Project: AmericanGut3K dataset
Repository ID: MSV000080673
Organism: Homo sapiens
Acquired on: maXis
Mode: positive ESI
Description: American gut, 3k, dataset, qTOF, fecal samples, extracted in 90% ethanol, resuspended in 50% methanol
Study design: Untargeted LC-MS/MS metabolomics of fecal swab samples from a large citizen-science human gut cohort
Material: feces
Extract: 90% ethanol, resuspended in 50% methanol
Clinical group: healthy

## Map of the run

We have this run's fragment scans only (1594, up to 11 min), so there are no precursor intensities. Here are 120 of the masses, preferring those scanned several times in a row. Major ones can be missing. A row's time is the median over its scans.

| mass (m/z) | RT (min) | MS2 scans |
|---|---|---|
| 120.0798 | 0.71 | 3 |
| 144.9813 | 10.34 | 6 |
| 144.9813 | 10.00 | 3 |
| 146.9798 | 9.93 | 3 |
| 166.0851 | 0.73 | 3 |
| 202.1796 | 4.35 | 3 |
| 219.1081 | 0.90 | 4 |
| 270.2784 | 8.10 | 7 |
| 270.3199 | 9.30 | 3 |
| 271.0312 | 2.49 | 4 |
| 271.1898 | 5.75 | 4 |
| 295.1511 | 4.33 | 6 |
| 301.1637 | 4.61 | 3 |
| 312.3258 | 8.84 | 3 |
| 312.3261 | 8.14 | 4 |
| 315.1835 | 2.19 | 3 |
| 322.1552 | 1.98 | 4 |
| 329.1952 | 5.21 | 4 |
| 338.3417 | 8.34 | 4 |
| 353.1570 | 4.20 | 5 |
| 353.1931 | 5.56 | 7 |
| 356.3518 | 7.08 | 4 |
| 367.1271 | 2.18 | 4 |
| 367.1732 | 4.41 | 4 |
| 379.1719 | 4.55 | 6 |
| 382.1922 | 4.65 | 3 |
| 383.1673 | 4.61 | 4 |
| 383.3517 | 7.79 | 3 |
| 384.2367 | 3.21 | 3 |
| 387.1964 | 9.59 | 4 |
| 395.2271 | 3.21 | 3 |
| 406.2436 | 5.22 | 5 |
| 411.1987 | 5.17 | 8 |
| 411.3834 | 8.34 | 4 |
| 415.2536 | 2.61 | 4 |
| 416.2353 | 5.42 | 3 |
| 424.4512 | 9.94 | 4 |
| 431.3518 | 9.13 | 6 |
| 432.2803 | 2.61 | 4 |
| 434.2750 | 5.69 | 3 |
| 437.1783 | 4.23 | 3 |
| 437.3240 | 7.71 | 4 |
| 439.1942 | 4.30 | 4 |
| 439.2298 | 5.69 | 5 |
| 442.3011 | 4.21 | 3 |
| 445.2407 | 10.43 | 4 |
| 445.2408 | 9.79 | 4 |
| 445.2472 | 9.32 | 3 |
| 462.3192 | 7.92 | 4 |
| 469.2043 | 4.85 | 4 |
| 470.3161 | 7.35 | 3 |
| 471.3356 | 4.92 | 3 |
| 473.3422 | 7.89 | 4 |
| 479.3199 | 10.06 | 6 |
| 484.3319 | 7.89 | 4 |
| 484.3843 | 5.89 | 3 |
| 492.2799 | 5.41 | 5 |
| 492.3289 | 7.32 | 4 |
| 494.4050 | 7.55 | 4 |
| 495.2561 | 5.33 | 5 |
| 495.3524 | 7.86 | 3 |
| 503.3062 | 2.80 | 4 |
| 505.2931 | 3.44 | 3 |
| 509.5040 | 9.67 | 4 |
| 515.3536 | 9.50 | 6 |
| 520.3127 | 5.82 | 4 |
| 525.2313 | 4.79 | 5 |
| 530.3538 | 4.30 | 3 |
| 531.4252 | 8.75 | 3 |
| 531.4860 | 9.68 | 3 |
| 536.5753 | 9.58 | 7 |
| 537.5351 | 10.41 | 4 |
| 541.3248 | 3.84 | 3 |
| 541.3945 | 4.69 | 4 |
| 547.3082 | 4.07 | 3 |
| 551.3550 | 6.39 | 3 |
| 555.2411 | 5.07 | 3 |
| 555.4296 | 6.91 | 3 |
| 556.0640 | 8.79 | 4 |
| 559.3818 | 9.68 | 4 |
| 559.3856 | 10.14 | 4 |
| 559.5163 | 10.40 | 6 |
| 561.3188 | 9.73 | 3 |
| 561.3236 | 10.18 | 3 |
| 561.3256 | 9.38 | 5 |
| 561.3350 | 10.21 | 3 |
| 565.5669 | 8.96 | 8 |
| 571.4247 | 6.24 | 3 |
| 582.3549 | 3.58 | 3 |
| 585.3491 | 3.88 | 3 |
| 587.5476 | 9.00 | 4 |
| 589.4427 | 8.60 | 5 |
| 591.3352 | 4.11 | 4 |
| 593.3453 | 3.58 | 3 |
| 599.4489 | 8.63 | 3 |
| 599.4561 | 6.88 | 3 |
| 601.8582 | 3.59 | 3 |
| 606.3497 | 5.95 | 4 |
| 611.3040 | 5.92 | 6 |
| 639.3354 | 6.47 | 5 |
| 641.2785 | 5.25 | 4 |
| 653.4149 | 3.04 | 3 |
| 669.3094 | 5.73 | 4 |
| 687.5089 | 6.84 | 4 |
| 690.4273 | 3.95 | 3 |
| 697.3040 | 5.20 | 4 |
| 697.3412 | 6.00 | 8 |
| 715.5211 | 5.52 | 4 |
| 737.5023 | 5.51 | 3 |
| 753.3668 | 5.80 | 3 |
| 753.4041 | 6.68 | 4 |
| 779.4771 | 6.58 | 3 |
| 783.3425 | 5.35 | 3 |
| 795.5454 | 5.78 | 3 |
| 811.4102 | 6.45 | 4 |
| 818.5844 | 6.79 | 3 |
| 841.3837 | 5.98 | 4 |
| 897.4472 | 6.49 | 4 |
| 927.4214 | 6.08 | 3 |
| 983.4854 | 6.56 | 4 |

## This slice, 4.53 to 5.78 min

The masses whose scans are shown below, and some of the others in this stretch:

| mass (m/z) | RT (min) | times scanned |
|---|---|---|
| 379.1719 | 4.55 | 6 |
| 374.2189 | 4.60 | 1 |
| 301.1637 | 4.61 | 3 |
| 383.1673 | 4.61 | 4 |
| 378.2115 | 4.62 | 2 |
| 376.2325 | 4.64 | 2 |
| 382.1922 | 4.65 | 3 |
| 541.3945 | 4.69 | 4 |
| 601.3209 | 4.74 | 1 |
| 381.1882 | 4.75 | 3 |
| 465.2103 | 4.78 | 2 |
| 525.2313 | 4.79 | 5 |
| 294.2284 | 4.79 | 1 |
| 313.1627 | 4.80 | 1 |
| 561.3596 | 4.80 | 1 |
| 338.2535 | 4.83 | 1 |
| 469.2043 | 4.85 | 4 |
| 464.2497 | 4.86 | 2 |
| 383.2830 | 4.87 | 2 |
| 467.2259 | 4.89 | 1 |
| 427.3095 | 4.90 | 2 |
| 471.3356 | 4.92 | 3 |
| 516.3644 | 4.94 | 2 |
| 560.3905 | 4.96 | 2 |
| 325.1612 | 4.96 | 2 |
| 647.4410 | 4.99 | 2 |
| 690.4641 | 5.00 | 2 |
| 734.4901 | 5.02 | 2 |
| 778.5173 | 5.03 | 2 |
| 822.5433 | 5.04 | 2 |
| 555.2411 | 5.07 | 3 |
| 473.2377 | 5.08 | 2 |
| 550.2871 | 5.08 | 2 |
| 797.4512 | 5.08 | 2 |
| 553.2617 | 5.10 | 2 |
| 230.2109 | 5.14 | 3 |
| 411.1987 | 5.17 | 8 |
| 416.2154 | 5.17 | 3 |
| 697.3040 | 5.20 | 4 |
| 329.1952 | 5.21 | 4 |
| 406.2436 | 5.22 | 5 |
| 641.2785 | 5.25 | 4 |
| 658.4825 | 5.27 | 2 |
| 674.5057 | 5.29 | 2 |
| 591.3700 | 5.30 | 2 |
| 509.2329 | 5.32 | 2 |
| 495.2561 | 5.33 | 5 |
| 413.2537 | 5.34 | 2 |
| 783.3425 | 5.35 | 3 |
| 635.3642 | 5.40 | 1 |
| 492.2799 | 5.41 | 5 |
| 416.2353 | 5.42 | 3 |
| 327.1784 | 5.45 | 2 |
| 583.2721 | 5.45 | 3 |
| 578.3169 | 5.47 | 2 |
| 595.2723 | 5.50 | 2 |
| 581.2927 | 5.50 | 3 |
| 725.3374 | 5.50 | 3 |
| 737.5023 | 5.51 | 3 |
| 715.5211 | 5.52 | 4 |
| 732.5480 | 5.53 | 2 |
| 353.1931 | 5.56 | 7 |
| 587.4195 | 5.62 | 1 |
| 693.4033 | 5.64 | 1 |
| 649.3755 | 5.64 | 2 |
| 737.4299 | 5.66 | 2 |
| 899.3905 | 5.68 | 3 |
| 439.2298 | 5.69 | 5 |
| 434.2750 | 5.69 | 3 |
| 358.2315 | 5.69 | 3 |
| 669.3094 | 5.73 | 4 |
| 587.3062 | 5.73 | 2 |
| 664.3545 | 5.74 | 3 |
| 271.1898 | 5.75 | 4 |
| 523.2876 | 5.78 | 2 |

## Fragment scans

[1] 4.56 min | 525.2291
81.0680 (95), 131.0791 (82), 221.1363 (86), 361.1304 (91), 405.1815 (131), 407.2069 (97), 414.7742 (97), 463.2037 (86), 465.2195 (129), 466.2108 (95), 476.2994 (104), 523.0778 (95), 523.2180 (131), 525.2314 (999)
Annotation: Best ion formula, uncertain: C24H38NaO11+. A better scan would help confirm this.

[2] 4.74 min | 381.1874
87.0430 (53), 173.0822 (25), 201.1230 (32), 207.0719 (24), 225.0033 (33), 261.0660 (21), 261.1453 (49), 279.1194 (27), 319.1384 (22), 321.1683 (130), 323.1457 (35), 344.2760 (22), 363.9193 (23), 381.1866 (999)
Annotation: Best ion formula, uncertain: C18H30NaO7+.

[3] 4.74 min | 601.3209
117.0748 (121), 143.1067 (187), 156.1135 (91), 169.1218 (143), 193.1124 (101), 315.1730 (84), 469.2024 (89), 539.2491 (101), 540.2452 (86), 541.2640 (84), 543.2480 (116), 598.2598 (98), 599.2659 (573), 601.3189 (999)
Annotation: By mass alone: 143.1067 C8H15O2+.

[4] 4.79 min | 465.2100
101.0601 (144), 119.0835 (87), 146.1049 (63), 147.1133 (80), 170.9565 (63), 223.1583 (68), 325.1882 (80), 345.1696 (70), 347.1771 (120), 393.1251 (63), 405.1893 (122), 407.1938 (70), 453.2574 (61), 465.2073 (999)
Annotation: Best ion formula, uncertain: C22H34NaO9+. A better scan would help confirm this.

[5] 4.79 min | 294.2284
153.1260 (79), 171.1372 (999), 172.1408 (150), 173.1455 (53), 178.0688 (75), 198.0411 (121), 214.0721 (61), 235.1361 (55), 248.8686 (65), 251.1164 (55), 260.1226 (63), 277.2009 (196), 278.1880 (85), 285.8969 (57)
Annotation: Composition C14H32NO5+; not identified further. Some main peaks are unassigned, so the spectrum may be mixed.

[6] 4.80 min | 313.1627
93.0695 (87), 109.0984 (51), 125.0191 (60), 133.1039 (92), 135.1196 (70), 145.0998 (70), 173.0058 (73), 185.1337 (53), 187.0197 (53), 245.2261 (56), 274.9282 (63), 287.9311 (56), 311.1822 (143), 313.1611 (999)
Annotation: Best ion formula, uncertain: C14H26NaO6+. A better scan would help confirm this.

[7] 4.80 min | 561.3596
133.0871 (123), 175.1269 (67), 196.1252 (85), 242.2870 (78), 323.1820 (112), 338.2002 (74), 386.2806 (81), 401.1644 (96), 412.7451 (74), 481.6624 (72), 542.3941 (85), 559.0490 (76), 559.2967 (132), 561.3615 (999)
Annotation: Best ion formula, uncertain: C27H54NaO10+. Another ion of the same compound would help confirm this.

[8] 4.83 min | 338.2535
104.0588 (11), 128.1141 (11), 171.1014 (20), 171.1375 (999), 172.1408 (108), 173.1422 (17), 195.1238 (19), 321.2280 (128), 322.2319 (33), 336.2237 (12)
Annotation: Likely 2-[2-[2-(2-hydroxyethoxy)ethoxy]ethoxy]ethyl octanoate, CCCCCCCC(=O)OCCOCCOCCOCCO (C16H32O6, [M+NH4]+).
Possible structures for C16H32O6 [M+NH4]+ (probability):
  0.70 2-[2-[2-(2-hydroxyethoxy)ethoxy]ethoxy]ethyl octanoate, CCCCCCCC(=O)OCCOCCOCCOCCO
  0.04 CCCCC(CC)C(=O)OCCOCCOCCOCCO
  0.26 other
Fragment ions:
  321.2280: C16H33O6+
  171.1375: C10H19O2+ (*CCOC(=O)CCCCCCC)

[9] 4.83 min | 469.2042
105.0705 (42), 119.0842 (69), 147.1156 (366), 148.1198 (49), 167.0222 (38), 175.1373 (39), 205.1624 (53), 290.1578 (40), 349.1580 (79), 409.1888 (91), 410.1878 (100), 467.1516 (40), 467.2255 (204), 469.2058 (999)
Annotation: Best ion formula, uncertain: C21H34NaO10+.

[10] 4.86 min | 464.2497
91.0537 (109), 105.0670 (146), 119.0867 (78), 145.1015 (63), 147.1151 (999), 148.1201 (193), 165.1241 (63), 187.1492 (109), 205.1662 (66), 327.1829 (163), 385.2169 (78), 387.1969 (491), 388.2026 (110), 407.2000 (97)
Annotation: Best ion formula, uncertain: C21H38NO10+. A better scan would help confirm this. Some main peaks are unassigned, so the spectrum may be mixed.

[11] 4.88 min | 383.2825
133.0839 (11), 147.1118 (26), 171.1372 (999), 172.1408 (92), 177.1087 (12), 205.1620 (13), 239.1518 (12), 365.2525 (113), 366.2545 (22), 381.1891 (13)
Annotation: Formula candidates: C23H35N4O+, score 0.24; C20H39N4OS+, score 0.11.

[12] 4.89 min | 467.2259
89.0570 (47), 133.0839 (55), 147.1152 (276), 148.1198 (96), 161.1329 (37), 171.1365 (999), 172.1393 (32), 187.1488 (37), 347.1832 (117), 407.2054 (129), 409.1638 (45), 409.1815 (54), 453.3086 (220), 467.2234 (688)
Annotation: Best ion formula, uncertain: C22H36NaO9+. A better scan would help confirm this.
Fragment ions:
  467.2234: C22H36NaO9+ precursor
  409.1815: C19H30NaO8+
  171.1365: C10H19O2+

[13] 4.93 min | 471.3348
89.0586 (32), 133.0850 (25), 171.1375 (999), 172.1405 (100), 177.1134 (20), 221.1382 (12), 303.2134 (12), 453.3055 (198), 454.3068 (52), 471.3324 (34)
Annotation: Formula candidates: C27H43N4O3+, score 0.10.

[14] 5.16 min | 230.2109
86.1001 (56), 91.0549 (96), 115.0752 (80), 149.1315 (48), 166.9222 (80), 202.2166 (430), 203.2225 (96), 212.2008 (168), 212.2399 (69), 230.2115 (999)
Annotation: C13H28NO2+; most likely C13H27NO2 as [M+H]+. No structure assigned.
Possible structures for C13H27NO2 [M+H]+ (probability):
  0.13 CCCCCCCNCCCCCC(=O)O
  0.87 other
Fragment ions:
  230.2115: C13H28NO2+ precursor
  212.2008: C13H26NO+
  202.2166: C12H28NO+
  149.1315: C11H17+
  115.0752: C6H11O2+
  91.0549: C7H7+

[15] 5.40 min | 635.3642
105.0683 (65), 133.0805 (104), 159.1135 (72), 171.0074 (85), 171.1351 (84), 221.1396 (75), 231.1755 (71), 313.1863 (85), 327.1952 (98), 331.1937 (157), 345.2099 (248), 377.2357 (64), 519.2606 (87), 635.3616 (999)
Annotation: No annotation.

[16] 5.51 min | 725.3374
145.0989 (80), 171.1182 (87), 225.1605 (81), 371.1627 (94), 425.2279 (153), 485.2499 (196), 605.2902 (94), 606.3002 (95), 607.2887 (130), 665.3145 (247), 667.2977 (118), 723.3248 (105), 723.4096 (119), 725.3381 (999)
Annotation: Best ion formula, uncertain: C34H54NaO15+. A better scan would help confirm this.
Fragment ions:
  725.3381: C34H54NaO15+ precursor
  605.2902: C30H46NaO11+
  485.2499: C26H38NaO7+
  425.2279: C24H34NaO5+

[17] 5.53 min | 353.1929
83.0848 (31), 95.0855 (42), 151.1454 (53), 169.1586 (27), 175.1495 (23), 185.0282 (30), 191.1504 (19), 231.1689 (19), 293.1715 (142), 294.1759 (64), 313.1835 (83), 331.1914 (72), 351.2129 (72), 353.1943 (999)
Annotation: Best ion formula, uncertain: C17H30NaO6+.

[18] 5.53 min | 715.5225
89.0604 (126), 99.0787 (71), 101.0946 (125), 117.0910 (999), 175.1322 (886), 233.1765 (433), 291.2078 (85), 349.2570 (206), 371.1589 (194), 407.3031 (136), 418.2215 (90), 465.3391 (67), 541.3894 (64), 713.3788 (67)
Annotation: Tentatively PPG (12), CC(O)COC(C)COC(C)COC(C)COC(C)COC(C)COC(C)COC(C)COC(C)COC(C)COC(C)COC(C)CO or a related isomer (C36H74O13, [M+H]+). A better scan would help confirm this.
Possible structures for C36H74O13 [M+H]+ (probability):
  0.31 PPG (12), CC(O)COC(C)COC(C)COC(C)COC(C)COC(C)COC(C)COC(C)COC(C)COC(C)COC(C)COC(C)CO
  0.06 OCCCOCCCOCCCOCCCOCCCOCCCOCCCOCCCOCCCOCCCOCCCOCCCO
  0.04 COCCOCCCOCCCOCCCOCCCOCCCOCCCOCCCOCCCOCCCOCCCOCCCO
  0.59 other
Fragment ions:
  465.3391: C24H49O8+
  349.2570: C18H37O6+
  175.1322: C9H19O3+
  117.0910: C6H13O2+
  89.0604: C4H9O2+

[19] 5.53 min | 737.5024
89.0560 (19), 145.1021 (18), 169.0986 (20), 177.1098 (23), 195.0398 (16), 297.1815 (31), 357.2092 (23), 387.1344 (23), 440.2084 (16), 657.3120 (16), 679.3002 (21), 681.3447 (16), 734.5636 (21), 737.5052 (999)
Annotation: Comes out with scan 18, and together they fit one molecule, C36H74O13, as [M+H]+ there and [M+Na]+ here. The ion is then C36H74NaO13+.

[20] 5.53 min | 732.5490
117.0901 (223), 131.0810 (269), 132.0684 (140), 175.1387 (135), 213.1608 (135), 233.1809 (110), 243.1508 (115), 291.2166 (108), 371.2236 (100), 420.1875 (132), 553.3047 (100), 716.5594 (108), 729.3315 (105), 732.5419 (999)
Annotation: Comes out with scan 18, and together they fit one molecule, C36H74O13, as [M+H]+ there and [M+NH4]+ here. The ion is then C36H78NO13+.

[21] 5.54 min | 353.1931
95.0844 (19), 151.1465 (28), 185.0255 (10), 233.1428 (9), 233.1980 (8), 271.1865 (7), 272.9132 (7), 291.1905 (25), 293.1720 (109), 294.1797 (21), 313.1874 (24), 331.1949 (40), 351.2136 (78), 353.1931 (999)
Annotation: Composition C17H30NaO6+; not identified further. A better scan would help confirm this.

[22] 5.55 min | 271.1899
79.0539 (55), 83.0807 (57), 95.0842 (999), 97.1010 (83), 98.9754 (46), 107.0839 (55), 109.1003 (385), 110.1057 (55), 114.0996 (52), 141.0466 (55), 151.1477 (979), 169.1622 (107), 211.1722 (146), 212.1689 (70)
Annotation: C15H27O4+; most likely C15H26O4 as [M+H]+. No structure assigned. A better scan would help confirm this.
Fragment ions:
  151.1477: C11H19+
  109.1003: C8H13+
  97.1010: C7H13+
  79.0539: C6H7+

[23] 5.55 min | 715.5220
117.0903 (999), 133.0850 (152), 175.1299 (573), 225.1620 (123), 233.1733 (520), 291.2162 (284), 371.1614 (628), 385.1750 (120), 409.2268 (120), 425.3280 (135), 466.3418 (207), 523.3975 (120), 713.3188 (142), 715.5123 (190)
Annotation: Best ion formula, uncertain: C36H75O13+.
Fragment ions:
  715.5123: C36H75O13+ precursor
  291.2162: C15H31O5+
  233.1733: C12H25O4+
  225.1620: C17H21+
  133.0850: C6H13O3+
  117.0903: C6H13O2+

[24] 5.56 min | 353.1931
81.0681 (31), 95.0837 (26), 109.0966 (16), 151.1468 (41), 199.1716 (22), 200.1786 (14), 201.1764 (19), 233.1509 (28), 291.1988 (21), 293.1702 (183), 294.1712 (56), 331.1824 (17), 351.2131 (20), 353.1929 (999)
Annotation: Best ion formula, uncertain: C17H30NaO6+. A better scan would help confirm this.
Fragment ions:
  353.1929: C17H30NaO6+ precursor
  293.1702: C15H26NaO4+
  233.1509: C13H22NaO2+
  151.1468: C11H19+

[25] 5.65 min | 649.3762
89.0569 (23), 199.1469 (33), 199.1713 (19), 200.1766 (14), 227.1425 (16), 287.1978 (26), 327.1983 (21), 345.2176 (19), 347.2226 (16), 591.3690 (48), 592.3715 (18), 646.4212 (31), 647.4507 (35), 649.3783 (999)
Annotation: Best ion formula, uncertain: C30H58NaO13+. A better scan would help confirm this.

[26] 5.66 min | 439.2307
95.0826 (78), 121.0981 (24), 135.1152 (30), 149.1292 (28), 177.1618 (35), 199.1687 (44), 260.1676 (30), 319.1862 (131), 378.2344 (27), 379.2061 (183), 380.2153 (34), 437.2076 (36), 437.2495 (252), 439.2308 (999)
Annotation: C21H36NaO8+; most likely C21H36O8 as [M+Na]+. No structure assigned.
Fragment ions:
  439.2308: C21H36NaO8+ precursor
  379.2061: C19H32NaO6+
  319.1862: C17H28NaO4+
  199.1687: C12H23O2+

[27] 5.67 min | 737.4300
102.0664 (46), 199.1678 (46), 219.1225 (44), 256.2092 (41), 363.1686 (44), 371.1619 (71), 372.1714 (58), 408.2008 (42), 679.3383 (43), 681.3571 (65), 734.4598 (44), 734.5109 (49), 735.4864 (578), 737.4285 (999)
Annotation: Composition C34H66NaO15+; not identified further. Another ion of the same compound would help confirm this.

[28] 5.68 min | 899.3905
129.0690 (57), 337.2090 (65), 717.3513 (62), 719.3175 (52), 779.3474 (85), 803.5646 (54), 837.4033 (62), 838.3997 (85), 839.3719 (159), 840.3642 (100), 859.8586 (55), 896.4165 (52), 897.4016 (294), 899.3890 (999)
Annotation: Best ion formula, uncertain: C41H64NaO20+. A better scan would help confirm this.

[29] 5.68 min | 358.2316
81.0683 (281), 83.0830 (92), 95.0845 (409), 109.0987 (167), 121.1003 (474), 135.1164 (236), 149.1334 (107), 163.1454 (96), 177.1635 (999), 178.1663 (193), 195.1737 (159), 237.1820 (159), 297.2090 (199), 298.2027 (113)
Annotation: By mass alone: 135.1164 C10H15+, 121.1003 C9H13+.

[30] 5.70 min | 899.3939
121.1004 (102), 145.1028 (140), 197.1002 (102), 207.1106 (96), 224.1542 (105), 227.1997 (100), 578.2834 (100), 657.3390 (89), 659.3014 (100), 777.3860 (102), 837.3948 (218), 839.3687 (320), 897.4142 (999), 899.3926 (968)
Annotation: Best ion formula, uncertain: C41H64NaO20+. A better scan would help confirm this.

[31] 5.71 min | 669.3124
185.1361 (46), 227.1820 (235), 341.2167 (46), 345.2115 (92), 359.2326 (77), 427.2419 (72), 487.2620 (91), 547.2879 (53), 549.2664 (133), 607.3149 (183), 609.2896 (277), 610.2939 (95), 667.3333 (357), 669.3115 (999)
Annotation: Best ion formula, uncertain: C31H50NaO14+. A better scan would help confirm this.

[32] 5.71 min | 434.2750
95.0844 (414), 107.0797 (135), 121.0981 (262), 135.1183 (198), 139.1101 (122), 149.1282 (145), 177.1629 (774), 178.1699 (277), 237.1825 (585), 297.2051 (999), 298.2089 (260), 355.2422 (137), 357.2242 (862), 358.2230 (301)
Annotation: Elutes with scan 26, and the two masses fit one molecule, C21H36O8, as [M+Na]+ there and [M+NH4]+ here. The ion is then C21H40NO8+.
Fragment ions:
  358.2230: C18H32NO6+
  357.2242: C19H33O6+
  297.2051: C17H29O4+
  177.1629: C13H21+
  95.0844: C7H11+

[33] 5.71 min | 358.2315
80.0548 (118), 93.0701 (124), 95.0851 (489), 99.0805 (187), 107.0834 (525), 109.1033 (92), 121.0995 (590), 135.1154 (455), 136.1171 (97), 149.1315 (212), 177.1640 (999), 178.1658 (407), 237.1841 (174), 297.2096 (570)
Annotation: By mass alone: 149.1315 C11H17+, 99.0805 C6H11O+, 95.0851 C7H11+, 93.0701 C7H9+.

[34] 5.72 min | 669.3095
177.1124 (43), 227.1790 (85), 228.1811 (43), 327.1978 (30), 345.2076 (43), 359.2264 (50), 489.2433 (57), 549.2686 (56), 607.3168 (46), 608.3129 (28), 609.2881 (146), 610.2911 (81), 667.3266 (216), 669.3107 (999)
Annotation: Best ion formula, uncertain: C31H50NaO14+.
Fragment ions:
  669.3107: C31H50NaO14+ precursor
  610.2911: C29H47NaO12+•
  608.3129: C30H49NaO11+•
  489.2433: C25H38NaO8+
  345.2076: C21H29O4+
  227.1790: C17H23+

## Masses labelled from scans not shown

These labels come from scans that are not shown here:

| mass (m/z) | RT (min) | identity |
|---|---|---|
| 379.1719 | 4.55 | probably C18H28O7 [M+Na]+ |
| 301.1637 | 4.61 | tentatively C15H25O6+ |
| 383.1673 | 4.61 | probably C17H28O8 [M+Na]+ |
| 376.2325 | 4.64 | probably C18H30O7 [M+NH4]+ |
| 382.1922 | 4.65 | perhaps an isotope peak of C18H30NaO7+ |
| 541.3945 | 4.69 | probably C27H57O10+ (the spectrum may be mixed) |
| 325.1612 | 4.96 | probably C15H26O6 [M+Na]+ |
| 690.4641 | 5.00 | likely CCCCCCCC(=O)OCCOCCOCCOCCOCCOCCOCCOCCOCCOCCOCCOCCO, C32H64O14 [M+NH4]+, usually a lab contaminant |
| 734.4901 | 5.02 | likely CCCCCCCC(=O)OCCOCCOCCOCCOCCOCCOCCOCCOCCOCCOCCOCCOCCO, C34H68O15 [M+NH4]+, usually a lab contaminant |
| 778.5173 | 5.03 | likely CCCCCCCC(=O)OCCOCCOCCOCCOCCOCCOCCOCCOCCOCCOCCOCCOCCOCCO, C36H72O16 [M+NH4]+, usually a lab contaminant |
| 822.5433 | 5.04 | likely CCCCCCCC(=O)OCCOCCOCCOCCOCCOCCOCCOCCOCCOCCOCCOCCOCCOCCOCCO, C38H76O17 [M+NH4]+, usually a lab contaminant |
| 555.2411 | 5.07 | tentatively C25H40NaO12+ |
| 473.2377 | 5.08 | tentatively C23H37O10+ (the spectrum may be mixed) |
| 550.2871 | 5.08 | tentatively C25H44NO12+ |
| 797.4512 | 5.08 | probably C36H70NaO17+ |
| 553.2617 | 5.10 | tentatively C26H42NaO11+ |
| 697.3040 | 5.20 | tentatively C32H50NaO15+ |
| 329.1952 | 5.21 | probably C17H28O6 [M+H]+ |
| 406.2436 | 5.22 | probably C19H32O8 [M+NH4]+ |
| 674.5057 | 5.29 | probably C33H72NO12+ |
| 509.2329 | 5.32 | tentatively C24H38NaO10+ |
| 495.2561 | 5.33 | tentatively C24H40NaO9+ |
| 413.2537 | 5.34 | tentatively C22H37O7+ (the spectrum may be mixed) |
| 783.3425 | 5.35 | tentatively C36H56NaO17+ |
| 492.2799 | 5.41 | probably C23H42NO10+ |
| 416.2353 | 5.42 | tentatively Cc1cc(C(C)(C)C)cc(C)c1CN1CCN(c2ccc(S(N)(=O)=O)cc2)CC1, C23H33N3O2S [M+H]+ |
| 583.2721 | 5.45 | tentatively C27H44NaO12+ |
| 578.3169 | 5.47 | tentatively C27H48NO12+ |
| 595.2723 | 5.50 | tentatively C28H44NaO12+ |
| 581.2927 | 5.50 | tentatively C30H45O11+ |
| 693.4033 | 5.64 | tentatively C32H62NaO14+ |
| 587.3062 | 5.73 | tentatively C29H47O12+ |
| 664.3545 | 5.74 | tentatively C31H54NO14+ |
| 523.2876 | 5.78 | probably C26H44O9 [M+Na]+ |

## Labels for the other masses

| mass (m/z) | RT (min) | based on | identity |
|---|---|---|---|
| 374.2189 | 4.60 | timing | probably [M+NH4]+ of the molecule that gives 379.1719 (C18H28O7) |
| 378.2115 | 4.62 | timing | probably [M+NH4]+ of the molecule that gives 383.1673 (C17H28O8) |
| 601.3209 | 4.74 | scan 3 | not assigned |
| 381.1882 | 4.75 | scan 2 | tentatively C18H30NaO7+ |
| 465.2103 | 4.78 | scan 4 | tentatively C22H34NaO9+ |
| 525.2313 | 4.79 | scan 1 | tentatively C24H38NaO11+ |
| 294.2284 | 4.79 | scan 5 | probably C14H32NO5+ (the spectrum may be mixed) |
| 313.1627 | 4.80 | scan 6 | tentatively C14H26NaO6+ |
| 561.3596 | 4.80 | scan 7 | tentatively C27H54NaO10+ |
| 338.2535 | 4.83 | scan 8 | likely 2-[2-[2-(2-hydroxyethoxy)ethoxy]ethoxy]ethyl octanoate, C16H32O6 [M+NH4]+, usually a lab contaminant |
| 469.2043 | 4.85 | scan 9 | tentatively C21H34NaO10+ |
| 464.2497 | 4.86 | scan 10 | tentatively C21H38NO10+ (the spectrum may be mixed) |
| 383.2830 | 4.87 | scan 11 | not assigned |
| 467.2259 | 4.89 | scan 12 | tentatively C22H36NaO9+ |
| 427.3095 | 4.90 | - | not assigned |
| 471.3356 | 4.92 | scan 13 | not assigned |
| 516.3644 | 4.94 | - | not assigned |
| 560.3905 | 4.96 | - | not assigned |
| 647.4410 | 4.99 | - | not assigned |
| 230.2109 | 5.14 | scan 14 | probably C13H27NO2 [M+H]+ |
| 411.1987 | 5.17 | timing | probably [M+Na]+ of the molecule that gives 406.2436 (C19H32O8) |
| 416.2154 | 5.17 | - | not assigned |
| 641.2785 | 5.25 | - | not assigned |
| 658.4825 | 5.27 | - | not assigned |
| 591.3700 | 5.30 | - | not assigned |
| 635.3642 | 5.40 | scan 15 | not assigned |
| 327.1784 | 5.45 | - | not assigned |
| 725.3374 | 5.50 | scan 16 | tentatively C34H54NaO15+ |
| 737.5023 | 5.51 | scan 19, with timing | probably [M+Na]+ of the molecule that gives 715.5211 (tentatively PPG (12) or an isomer), usually a lab contaminant |
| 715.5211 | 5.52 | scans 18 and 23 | tentatively PPG (12) or an isomer, C36H74O13 [M+H]+, usually a lab contaminant |
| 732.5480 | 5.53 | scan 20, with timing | probably [M+NH4]+ of the molecule that gives 715.5211 (tentatively PPG (12) or an isomer), usually a lab contaminant |
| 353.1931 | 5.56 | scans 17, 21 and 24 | tentatively C17H30NaO6+ |
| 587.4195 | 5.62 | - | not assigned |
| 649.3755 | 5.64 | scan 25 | tentatively C30H58NaO13+ |
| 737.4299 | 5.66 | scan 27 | probably C34H66NaO15+ |
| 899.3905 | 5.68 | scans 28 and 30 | tentatively C41H64NaO20+ |
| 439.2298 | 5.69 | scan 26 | probably C21H36O8 [M+Na]+ |
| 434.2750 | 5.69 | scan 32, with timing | probably [M+NH4]+ of the molecule that gives 439.2298 (C21H36O8) |
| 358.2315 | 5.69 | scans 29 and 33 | not assigned |
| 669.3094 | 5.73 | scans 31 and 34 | tentatively C31H50NaO14+ |
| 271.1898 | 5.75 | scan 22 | probably C15H26O4 [M+H]+ |

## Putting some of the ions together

- At 4.55 min, 2 masses probably come from one molecule, C18H28O7: 379.1719 [M+Na]+ and 374.2189 [M+NH4]+.
- At 4.61 min, 2 masses probably come from one molecule, C17H28O8: 383.1673 [M+Na]+ and 378.2115 [M+NH4]+.
- At 5.22 min, 2 masses probably come from one molecule, C19H32O8: 406.2436 [M+NH4]+ and 411.1987 [M+Na]+.
- At 5.52 min, 3 masses probably come from one molecule, tentatively PPG (12) or an isomer (C36H74O13), usually a lab contaminant: 715.5211 [M+H]+, 737.5023 [M+Na]+ and 732.5480 [M+NH4]+.
- At 5.69 min, 2 masses probably come from one molecule, C21H36O8: 439.2298 [M+Na]+ and 434.2750 [M+NH4]+.